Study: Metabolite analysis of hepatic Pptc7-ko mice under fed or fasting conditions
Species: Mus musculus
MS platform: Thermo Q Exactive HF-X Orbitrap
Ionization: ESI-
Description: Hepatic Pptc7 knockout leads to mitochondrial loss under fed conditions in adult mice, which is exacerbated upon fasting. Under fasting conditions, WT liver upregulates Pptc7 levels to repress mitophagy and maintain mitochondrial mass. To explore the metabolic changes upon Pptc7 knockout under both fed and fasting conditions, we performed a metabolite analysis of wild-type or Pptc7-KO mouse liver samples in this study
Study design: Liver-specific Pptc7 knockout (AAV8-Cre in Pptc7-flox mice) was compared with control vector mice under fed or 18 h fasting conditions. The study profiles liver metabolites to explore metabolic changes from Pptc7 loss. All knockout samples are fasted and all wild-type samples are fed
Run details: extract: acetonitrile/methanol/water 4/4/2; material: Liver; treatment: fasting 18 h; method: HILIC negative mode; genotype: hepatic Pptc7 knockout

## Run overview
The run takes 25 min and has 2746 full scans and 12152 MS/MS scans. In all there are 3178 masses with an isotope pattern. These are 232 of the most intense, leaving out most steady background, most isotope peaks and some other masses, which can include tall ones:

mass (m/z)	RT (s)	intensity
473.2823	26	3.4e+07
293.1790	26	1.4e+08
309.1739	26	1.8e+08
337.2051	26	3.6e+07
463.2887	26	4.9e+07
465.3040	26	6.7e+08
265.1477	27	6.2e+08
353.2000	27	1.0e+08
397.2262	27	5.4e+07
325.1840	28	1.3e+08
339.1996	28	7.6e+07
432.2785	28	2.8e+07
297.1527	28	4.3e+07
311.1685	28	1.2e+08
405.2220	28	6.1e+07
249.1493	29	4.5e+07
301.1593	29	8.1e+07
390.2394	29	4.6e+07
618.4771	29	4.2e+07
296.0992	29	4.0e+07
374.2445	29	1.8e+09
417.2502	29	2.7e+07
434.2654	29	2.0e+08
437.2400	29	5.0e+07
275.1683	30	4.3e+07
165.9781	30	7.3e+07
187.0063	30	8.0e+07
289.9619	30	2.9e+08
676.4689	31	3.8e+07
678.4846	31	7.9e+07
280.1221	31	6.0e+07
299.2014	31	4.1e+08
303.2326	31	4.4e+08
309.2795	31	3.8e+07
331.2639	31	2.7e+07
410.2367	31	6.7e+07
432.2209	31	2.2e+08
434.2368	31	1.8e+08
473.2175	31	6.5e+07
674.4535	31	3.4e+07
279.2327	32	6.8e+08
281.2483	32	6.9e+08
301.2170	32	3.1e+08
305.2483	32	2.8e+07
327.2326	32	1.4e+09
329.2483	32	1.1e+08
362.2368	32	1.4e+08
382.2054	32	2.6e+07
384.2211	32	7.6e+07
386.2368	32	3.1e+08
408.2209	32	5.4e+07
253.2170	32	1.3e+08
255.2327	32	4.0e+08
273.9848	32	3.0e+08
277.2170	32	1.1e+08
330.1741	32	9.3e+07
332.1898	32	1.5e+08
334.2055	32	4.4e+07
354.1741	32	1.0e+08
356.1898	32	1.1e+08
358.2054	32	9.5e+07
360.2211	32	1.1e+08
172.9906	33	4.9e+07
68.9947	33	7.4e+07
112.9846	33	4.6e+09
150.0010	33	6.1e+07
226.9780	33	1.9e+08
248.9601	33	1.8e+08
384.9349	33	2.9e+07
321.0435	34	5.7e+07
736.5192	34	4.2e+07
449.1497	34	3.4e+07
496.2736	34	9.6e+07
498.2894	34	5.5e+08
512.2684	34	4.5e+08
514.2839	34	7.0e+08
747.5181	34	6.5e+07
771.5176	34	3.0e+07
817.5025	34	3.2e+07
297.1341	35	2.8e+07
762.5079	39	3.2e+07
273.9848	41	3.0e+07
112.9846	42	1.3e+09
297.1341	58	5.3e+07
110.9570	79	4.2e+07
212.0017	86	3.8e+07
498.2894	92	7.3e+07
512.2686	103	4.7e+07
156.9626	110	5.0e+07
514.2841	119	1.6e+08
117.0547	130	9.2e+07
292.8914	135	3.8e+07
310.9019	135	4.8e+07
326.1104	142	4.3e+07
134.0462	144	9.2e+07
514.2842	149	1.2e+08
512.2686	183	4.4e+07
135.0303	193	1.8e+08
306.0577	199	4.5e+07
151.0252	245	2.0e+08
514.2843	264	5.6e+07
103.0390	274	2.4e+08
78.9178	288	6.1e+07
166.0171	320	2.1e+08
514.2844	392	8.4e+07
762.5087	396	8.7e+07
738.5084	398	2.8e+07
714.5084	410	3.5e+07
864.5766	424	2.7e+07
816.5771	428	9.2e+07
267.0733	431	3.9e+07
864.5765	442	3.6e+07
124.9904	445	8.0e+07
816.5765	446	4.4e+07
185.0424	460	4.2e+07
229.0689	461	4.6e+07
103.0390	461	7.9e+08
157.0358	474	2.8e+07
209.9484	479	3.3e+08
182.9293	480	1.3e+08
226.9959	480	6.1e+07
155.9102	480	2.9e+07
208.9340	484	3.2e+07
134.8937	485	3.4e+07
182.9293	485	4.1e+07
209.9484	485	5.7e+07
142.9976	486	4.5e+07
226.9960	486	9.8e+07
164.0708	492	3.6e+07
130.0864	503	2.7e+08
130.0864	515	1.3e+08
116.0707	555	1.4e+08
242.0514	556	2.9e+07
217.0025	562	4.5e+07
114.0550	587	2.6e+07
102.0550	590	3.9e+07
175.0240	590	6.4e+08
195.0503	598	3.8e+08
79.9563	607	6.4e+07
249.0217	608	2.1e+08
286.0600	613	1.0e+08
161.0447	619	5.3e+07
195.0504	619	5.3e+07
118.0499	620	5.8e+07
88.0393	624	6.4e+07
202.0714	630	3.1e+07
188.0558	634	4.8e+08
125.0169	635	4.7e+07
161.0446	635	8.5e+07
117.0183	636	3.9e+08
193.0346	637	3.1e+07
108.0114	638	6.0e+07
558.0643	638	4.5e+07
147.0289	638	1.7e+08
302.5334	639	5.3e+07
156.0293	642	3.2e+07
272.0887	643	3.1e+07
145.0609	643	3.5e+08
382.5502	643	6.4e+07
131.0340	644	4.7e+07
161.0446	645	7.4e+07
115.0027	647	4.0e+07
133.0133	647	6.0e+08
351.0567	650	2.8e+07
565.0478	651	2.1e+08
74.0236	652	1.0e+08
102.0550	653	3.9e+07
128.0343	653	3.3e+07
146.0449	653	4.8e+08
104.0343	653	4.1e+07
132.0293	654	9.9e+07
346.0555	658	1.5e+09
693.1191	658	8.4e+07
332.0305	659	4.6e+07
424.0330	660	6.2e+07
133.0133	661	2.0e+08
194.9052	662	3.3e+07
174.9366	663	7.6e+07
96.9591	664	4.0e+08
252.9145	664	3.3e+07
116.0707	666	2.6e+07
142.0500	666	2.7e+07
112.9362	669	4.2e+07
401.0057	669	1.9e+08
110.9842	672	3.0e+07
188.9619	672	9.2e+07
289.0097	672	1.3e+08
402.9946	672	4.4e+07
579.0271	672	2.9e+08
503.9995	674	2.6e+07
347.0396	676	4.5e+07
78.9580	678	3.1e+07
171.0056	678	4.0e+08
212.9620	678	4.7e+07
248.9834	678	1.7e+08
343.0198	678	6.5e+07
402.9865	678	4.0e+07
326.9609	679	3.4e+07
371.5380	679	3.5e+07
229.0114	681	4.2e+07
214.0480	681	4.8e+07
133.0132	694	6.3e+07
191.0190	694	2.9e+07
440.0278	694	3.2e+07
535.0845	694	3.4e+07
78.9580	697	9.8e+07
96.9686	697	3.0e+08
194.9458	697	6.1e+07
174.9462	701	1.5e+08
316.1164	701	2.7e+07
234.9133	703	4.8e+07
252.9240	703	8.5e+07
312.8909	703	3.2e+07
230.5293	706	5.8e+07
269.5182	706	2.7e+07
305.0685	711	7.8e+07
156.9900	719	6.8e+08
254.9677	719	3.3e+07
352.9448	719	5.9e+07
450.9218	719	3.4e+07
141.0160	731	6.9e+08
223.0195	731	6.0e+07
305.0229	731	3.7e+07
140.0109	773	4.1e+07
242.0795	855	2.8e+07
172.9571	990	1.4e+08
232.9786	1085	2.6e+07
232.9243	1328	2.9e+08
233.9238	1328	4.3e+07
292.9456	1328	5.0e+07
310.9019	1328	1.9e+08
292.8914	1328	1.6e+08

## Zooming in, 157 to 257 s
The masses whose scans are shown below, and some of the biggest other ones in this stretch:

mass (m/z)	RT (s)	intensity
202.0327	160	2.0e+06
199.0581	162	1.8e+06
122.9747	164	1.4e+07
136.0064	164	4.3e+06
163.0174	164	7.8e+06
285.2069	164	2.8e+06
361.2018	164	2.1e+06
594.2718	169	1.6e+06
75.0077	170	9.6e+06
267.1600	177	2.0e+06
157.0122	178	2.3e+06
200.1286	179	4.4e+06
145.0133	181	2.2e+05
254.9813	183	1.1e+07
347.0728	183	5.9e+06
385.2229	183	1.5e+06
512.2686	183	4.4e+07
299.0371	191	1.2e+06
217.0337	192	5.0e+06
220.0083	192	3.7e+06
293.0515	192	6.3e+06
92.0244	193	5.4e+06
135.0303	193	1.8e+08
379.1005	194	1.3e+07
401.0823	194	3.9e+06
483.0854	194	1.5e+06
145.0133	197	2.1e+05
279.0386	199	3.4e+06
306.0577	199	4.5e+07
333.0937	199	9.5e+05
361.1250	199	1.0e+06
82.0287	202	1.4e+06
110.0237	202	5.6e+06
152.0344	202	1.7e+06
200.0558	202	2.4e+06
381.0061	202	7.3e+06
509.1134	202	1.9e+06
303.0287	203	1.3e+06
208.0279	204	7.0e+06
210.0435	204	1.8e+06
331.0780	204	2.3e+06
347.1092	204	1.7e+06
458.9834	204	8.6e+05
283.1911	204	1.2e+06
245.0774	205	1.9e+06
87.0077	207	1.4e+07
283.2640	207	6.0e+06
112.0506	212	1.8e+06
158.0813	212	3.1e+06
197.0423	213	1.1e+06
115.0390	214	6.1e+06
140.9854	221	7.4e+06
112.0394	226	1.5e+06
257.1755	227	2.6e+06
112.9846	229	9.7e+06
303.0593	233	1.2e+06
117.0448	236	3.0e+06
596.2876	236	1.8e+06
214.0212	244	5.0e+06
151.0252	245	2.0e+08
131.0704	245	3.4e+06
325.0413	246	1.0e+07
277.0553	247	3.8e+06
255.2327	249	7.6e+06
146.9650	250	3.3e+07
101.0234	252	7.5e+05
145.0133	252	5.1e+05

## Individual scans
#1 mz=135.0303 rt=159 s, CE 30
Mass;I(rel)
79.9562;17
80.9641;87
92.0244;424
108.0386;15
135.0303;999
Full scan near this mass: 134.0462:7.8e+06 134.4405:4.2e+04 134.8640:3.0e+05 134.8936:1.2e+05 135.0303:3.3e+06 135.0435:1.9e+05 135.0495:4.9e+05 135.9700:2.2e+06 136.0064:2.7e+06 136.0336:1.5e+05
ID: Ion formula C5H3N4O-; adduct and structure open. Estimated probability 0.98. Likely class: Imidazopyrimidines. A better scan would help confirm this.
Assigned peaks:
m/z 92.0244 C4H2N3-
m/z 135.0303 C5H3N4O- (precursor)

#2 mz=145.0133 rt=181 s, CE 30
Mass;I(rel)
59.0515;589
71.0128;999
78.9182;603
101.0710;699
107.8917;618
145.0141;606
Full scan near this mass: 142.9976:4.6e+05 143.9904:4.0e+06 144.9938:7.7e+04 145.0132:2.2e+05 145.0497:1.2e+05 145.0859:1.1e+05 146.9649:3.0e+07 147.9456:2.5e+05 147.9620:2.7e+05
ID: Tentative composition C5H5O5-. A better scan would help confirm this. The spectrum may be mixed.

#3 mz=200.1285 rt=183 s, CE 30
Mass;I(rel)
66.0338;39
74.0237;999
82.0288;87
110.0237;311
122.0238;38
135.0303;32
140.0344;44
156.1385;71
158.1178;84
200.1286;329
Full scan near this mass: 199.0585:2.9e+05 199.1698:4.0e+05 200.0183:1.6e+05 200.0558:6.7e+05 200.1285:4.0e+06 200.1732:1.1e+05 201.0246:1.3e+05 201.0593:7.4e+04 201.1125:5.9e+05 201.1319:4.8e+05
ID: C10H18NO3-; most likely C10H19NO3 as [M-H]-. No structure assigned. Estimated probability 0.96. Likely class: Carboxylic acids and derivatives.
Assigned peaks:
m/z 74.0237 C2H4NO2-
m/z 82.0288 C4H4NO-
m/z 110.0237 C5H4NO2-
m/z 156.1385 C9H18NO-
m/z 158.1178 C8H16NO2-
m/z 200.1286 C10H18NO3- (precursor)

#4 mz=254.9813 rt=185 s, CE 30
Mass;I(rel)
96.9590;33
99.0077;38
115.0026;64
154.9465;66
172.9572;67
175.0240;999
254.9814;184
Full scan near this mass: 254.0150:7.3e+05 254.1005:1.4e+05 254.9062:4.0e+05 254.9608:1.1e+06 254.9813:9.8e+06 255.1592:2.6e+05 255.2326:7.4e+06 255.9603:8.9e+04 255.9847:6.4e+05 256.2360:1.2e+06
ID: C6H7O9S-; most likely C6H8O9S as [M-H]-. No structure assigned. Estimated probability 0.97.
Assigned peaks:
m/z 115.0026 C4H3O4-
m/z 175.0240 C6H7O6-
m/z 254.9814 C6H7O9S- (precursor)
Ranked candidates for C6H8O9S [M-H]-:
ascorbic acid 2-sulfate, O=C1OC(C(O)CO)C(O)=C1OS(=O)(=O)O (26%)
Ascorbic acid 3-sulfate, O=C1OC(C(O)CO)C(OS(=O)(=O)O)=C1O (8%)
not listed (66%)

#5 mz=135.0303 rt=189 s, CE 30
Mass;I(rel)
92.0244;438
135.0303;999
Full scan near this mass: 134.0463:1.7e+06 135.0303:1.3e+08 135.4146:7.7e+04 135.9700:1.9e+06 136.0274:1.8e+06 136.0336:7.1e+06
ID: Ion formula C5H3N4O-; adduct and structure open. Estimated probability 1.00. Likely class: Imidazopyrimidines.
Assigned peaks:
m/z 92.0244 C4H2N3-
m/z 135.0303 C5H3N4O- (precursor)

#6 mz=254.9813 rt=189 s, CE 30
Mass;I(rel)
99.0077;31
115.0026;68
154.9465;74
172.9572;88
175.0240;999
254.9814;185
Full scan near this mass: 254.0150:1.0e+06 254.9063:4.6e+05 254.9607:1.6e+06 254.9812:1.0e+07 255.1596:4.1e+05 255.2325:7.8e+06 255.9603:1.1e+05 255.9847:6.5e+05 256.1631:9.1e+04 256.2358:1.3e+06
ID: C6H7O9S-; most likely C6H8O9S as [M-H]-. No structure assigned. Estimated probability 0.97.
Assigned peaks:
m/z 115.0026 C4H3O4-
m/z 175.0240 C6H7O6-
m/z 254.9814 C6H7O9S- (precursor)
Ranked candidates for C6H8O9S [M-H]-:
ascorbic acid 2-sulfate, O=C1OC(C(O)CO)C(O)=C1OS(=O)(=O)O (26%)
Ascorbic acid 3-sulfate, O=C1OC(C(O)CO)C(OS(=O)(=O)O)=C1O (8%)
not listed (66%)

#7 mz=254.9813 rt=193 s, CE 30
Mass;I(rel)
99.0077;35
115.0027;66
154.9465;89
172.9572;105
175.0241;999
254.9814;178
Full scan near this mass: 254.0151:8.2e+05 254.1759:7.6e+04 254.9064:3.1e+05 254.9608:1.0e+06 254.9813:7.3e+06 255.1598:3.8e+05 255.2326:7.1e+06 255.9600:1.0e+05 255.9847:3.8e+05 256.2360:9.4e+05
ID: C6H7O9S-; most likely C6H8O9S as [M-H]-. No structure assigned. Estimated probability 0.97.
Assigned peaks:
m/z 115.0027 C4H3O4-
m/z 175.0241 C6H7O6-
m/z 254.9814 C6H7O9S- (precursor)
Ranked candidates for C6H8O9S [M-H]-:
ascorbic acid 2-sulfate, O=C1OC(C(O)CO)C(O)=C1OS(=O)(=O)O (26%)
Ascorbic acid 3-sulfate, O=C1OC(C(O)CO)C(OS(=O)(=O)O)=C1O (8%)
not listed (66%)

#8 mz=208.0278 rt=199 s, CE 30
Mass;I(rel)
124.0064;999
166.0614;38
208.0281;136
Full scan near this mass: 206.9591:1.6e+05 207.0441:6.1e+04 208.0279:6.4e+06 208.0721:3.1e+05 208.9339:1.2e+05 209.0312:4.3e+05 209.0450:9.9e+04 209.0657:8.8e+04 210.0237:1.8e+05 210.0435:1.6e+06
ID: Tentative composition C6H10NO5S-. Estimated probability 0.58.
Assigned peaks:
m/z 124.0064 C2H6NO3S-
m/z 208.0281 C6H10NO5S- (precursor)
Ranked candidates for C6H11NO5S [M-H]-:
2-(3-oxobutanoylamino)ethanesulfonic acid, CC(=O)CC(=O)NCCS(=O)(=O)O (in silico) (13%)
not listed (87%)

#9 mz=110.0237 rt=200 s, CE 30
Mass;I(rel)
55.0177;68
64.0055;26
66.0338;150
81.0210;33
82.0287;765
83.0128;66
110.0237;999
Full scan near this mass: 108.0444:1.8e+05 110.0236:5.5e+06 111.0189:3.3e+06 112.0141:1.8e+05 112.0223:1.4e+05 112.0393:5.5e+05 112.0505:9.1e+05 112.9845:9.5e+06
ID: Neutral losses: CO to 82.0287, CO2 to 66.0338.

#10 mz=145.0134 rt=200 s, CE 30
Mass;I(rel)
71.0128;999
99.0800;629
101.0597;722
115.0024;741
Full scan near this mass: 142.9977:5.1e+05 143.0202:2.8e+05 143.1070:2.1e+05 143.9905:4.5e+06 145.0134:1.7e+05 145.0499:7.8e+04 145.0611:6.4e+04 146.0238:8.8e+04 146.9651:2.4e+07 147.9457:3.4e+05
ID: Ion formula C5H5O5-; adduct and structure open. Estimated probability 0.91.
Assigned peaks:
m/z 71.0128 C3H3O2-
m/z 115.0024 C4H3O4-

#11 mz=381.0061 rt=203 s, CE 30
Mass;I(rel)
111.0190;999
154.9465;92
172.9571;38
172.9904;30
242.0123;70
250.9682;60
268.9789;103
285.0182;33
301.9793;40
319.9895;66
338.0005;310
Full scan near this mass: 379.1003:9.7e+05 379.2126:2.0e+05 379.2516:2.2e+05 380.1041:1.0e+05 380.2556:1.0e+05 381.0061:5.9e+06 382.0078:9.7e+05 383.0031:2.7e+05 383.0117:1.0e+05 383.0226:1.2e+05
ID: Candidate ion formulas, none certain: C11H13N2O9S2-, score 0.53. The first would be C11H14N2O9S2 as [M-H]-. Under C11H13N2O9S2-: fragments: 338.0005 C10H12NO8S2-, 319.9895 C10H10NO7S2-, 268.9789 C7H9O7S2-, 250.9682 C7H7O6S2-, 242.0123 C9H8NO5S-, 154.9465 C2H3O4S2-, 111.0190 C4H3N2O2-.

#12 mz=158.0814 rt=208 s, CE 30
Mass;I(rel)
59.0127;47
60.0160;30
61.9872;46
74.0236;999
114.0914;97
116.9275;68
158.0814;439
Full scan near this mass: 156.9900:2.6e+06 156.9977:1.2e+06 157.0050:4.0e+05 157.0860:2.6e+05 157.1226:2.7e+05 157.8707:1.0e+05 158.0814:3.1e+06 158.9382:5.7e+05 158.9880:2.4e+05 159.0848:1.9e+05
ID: C7H12NO3-; most likely C7H13NO3 as [M-H]-. No structure assigned. Estimated probability 0.98.
Assigned peaks:
m/z 59.0127 C2H3O2-
m/z 74.0236 C2H4NO2-
m/z 114.0914 C6H12NO-
m/z 158.0814 C7H12NO3- (precursor)
Ranked candidates for C7H13NO3 [M-H]-:
Isovalerylglycine, CC(C)CC(=O)NCC(=O)O (8%)
Gly-C5:0, CCCCC(=O)NCC(=O)O (7%)
2-methylbutyrylglycine, CCC(C)C(=O)NCC(=O)O (5%)
not listed (80%)

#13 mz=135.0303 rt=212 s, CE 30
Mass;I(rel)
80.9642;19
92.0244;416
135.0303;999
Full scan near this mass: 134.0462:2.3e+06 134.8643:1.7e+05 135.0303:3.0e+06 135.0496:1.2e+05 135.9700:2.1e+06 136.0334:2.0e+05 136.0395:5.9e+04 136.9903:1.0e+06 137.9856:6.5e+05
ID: Ion formula C5H3N4O-; adduct and structure open. Estimated probability 0.92.
Assigned peaks:
m/z 92.0244 C4H2N3-
m/z 135.0303 C5H3N4O- (precursor)

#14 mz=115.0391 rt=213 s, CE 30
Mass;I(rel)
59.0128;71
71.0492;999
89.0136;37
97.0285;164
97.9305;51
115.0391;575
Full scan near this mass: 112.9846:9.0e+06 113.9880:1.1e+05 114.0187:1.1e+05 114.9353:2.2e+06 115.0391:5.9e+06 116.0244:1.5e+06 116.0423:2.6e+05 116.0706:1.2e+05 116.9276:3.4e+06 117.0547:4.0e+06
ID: C5H7O3-; most likely C5H8O3 as [M-H]-. No structure assigned. Estimated probability 0.86.
Assigned peaks:
m/z 59.0128 C2H3O2-
m/z 71.0492 C4H7O-
m/z 97.0285 C5H5O2-
m/z 115.0391 C5H7O3- (precursor)
Ranked candidates for C5H8O3 [M-H]-:
5-oxopentanoate, O=CCCCC(=O)O (18%)
Levulinic acid, CC(=O)CCC(=O)O (7%)
4-hydroxypent-2-enoic acid, CC(O)C=CC(=O)O (6%)
2-Methylacetoacetic acid, CC(=O)C(C)C(=O)O (4%)
5-hydroxypent-4-enoic acid, O=C(O)CCC=CO (in silico) (3%)
not listed (62%)

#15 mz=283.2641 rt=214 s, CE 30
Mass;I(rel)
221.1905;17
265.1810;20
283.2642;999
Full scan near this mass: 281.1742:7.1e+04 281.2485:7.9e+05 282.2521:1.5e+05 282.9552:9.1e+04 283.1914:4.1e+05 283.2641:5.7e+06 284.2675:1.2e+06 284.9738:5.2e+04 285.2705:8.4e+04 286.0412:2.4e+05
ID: Ion formula C18H35O2-; adduct and structure open.

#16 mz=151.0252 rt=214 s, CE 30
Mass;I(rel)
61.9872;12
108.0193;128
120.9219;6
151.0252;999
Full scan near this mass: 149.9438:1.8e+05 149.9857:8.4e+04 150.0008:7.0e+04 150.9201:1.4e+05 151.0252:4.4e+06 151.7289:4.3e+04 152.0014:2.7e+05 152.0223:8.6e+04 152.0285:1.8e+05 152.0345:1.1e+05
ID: C5H3N4O2-; most likely C5H4N4O2 as [M-H]-. No structure assigned. Estimated probability 0.91.
Assigned peaks:
m/z 108.0193 C4H2N3O-
m/z 151.0252 C5H3N4O2- (precursor)
Ranked candidates for C5H4N4O2 [M-H]-:
Oxypurinol, O=c1nc2[nH][nH]cc-2c(=O)[nH]1 (17%)
not listed (83%)

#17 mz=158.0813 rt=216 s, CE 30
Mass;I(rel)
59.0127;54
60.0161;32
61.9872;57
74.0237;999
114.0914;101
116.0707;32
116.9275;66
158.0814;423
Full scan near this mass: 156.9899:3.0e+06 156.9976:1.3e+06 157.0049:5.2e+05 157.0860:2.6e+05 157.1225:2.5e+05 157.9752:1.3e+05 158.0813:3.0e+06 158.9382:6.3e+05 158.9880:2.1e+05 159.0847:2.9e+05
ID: C7H12NO3-; most likely C7H13NO3 as [M-H]-. No structure assigned. Estimated probability 0.99. Likely class: Carboxylic acids and derivatives.
Assigned peaks:
m/z 59.0127 C2H3O2-
m/z 74.0237 C2H4NO2-
m/z 114.0914 C6H12NO-
m/z 158.0814 C7H12NO3- (precursor)
Ranked candidates for C7H13NO3 [M-H]-:
Isovalerylglycine, CC(C)CC(=O)NCC(=O)O (8%)
Gly-C5:0, CCCCC(=O)NCC(=O)O (7%)
2-methylbutyrylglycine, CCC(C)C(=O)NCC(=O)O (5%)
not listed (80%)

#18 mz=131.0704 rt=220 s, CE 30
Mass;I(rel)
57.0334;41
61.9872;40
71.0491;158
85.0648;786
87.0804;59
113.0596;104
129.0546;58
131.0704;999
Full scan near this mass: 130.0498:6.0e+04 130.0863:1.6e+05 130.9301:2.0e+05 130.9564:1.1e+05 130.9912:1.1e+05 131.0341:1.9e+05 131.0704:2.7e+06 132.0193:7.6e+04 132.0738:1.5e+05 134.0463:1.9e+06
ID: Ion formula C6H11O3-; adduct and structure open. Estimated probability 1.00.
Assigned peaks:
m/z 57.0334 C3H5O-
m/z 71.0491 C4H7O-
m/z 85.0648 C5H9O-
m/z 87.0804 C5H11O-
m/z 113.0596 C6H9O2-
m/z 131.0704 C6H11O3- (precursor)

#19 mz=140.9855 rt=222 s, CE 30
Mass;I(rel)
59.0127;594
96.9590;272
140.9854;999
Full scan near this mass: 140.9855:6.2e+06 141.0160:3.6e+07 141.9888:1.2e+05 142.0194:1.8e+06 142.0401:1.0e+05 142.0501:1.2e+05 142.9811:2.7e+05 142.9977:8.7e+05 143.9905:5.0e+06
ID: Tentative composition C2H5O5S-. A better scan would help confirm this. Estimated probability 0.79. The spectrum may be mixed.
Assigned peaks:
m/z 59.0127 C2H3O2-
m/z 96.9590 HO4S-
m/z 140.9854 C2H5O5S- (precursor)

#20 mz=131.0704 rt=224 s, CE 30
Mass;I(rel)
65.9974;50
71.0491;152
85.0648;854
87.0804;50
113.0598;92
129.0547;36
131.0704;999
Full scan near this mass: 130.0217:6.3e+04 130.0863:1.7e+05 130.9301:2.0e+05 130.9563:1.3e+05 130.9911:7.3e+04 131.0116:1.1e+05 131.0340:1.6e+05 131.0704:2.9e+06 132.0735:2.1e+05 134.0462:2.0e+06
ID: Ion formula C6H11O3-; adduct and structure open. Estimated probability 1.00.
Assigned peaks:
m/z 71.0491 C4H7O-
m/z 85.0648 C5H9O-
m/z 87.0804 C5H11O-
m/z 113.0598 C6H9O2-
m/z 131.0704 C6H11O3- (precursor)

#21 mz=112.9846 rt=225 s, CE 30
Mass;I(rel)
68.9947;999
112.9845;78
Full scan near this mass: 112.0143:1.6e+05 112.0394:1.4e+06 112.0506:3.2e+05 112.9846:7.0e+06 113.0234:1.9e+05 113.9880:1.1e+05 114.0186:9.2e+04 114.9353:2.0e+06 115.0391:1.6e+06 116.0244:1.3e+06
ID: [M-H]- of C2HF3O2; best candidate, uncertain: Trifluoroacetic acid, O=C(O)C(F)(F)F. Estimated probability 0.65. Likely class: Carboxylic acids and derivatives.
Assigned peaks:
m/z 68.9947 CF3-
m/z 112.9845 C2F3O2- (precursor)
Ranked candidates for C2HF3O2 [M-H]-:
Trifluoroacetic acid, O=C(O)C(F)(F)F (65%)
not listed (35%)

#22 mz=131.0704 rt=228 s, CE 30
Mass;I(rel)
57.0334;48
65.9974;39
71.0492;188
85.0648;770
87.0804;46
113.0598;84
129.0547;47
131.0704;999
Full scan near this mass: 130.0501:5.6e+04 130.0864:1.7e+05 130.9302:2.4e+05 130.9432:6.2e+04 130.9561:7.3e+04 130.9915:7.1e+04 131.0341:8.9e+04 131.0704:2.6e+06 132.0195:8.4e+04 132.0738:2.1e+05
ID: Ion formula C6H11O3-; adduct and structure open. Estimated probability 1.00.
Assigned peaks:
m/z 57.0334 C3H5O-
m/z 71.0492 C4H7O-
m/z 85.0648 C5H9O-
m/z 87.0804 C5H11O-
m/z 113.0598 C6H9O2-
m/z 131.0704 C6H11O3- (precursor)

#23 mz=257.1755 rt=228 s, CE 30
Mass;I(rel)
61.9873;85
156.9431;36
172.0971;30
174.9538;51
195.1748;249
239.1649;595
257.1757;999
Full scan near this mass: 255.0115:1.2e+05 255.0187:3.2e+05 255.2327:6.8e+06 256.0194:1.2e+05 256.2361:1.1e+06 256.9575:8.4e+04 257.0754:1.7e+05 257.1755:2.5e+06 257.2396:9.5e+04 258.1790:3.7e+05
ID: Ion formula C14H25O4-; adduct and structure open. Estimated probability 1.00.
Assigned peaks:
m/z 195.1748 C13H23O-
m/z 239.1649 C14H23O3-
m/z 257.1757 C14H25O4- (precursor)

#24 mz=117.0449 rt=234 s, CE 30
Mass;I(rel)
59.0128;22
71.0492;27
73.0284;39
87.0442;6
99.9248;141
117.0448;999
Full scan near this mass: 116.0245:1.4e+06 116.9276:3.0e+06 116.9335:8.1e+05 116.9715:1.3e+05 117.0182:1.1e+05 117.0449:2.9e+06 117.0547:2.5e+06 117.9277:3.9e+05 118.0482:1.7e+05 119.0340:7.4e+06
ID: Unassigned. The spectrum may be mixed.

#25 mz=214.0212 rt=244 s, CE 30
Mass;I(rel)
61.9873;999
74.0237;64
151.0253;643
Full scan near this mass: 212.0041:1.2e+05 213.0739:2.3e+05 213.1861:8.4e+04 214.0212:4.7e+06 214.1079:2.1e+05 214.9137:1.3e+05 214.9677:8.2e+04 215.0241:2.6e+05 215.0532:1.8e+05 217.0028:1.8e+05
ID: This mass peaks at the same time as that of scan 16, and the two masses fit one molecule, C5H4N4O2, as [M-H]- there and [M+NO3]- here. From this scan alone: Candidate ion formulas, none certain: C5H12NO4S2-, score 0.39.

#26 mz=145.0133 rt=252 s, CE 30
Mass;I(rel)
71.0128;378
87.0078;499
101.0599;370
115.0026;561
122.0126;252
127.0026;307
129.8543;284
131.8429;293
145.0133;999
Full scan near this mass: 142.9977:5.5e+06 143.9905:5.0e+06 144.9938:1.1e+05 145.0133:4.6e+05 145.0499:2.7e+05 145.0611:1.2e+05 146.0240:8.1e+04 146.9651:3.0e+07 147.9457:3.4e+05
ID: Ion formula C5H5O5-; adduct and structure open. Estimated probability 0.92.
Assigned peaks:
m/z 71.0128 C3H3O2-
m/z 87.0078 C3H3O3-
m/z 115.0026 C4H3O4-
m/z 127.0026 C5H3O4-
m/z 145.0133 C5H5O5- (precursor)

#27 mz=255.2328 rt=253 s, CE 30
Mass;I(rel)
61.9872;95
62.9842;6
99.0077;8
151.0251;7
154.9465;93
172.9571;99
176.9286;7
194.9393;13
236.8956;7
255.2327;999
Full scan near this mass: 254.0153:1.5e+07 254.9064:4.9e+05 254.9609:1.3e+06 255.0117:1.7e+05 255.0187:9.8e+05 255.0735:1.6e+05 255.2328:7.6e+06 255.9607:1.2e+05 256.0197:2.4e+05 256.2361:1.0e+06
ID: Ion formula C16H31O2-; adduct and structure open. A better scan would help confirm this.

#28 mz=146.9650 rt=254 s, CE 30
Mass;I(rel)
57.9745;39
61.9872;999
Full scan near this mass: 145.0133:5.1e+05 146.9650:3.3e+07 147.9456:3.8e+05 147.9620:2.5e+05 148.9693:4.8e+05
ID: Reads as inorganic or metal-containing ion. Estimated probability 0.65.

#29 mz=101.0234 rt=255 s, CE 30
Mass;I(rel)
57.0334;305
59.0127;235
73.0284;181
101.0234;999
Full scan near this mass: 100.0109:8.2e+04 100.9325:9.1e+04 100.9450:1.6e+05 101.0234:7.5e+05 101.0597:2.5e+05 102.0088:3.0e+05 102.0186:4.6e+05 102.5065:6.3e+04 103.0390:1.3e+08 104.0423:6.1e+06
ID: Ion formula C4H5O3-; adduct and structure open. Estimated probability 0.92.
Assigned peaks:
m/z 57.0334 C3H5O-
m/z 59.0127 C2H3O2-
m/z 73.0284 C3H5O2-
m/z 101.0234 C4H5O3- (precursor)

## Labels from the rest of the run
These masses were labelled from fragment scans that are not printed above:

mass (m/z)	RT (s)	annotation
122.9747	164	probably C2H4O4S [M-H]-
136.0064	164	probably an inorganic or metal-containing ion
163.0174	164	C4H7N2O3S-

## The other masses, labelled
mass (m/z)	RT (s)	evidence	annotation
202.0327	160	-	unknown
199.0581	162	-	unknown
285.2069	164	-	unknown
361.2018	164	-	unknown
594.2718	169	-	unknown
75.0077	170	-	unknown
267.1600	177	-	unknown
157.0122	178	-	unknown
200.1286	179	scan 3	probably C10H19NO3 [M-H]-
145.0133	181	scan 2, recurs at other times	tentatively C5H5O5- (the spectrum may be mixed) (perhaps background, or a peak's tail)
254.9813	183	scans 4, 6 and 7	probably C6H8O9S [M-H]-
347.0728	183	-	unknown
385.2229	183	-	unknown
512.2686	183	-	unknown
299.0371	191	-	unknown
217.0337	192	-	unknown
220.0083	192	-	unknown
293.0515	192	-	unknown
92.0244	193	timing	probably an in-source fragment of the molecule that gives 135.0303 (C5H3N4O-)
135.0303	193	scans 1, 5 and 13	probably C5H3N4O-
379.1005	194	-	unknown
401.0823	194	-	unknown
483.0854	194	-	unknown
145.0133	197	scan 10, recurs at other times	C5H5O5- (perhaps background, or a peak's tail)
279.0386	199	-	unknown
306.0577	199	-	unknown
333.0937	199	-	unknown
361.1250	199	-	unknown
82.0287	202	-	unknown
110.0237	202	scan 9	unknown
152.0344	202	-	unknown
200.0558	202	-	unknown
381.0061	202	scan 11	unknown
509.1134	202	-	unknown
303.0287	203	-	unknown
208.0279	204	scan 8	tentatively C6H10NO5S-
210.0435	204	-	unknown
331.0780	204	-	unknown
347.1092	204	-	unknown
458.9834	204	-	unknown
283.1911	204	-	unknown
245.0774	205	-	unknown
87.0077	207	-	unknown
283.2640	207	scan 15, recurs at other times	probably C18H35O2- (perhaps background, or a peak's tail)
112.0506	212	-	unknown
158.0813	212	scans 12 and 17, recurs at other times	probably C7H13NO3 [M-H]- (perhaps background, or a peak's tail)
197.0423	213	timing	probably [M-H+CH3COONa]- of the molecule that gives 115.0390 (C5H8O3)
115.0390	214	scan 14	probably C5H8O3 [M-H]-
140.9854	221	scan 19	tentatively C2H5O5S- (the spectrum may be mixed)
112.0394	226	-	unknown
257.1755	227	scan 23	C14H25O4-
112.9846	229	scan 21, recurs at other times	tentatively Trifluoroacetic acid, C2HF3O2 [M-H]-, usually a lab contaminant (perhaps background, or a peak's tail)
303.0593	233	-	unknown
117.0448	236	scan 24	unknown
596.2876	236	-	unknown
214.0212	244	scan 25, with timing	probably [M+NO3]- of the molecule that gives 151.0252 (C5H4N4O2)
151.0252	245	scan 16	probably C5H4N4O2 [M-H]-
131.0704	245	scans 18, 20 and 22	C6H11O3-
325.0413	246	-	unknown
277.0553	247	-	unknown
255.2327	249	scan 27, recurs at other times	probably C16H31O2- (perhaps background, or a peak's tail)
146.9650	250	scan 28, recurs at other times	probably an inorganic or metal-containing ion (perhaps background, or a peak's tail)
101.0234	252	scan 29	C4H5O3-
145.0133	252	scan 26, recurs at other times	C5H5O5- (perhaps background, or a peak's tail)

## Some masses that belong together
- At 214 s, 2 masses probably come from one molecule, C5H8O3: 115.0390 [M-H]- and 197.0423 [M-H+CH3COONa]-.
- At 245 s, 2 masses probably come from one molecule, C5H4N4O2: 151.0252 [M-H]- and 214.0212 [M+NO3]-.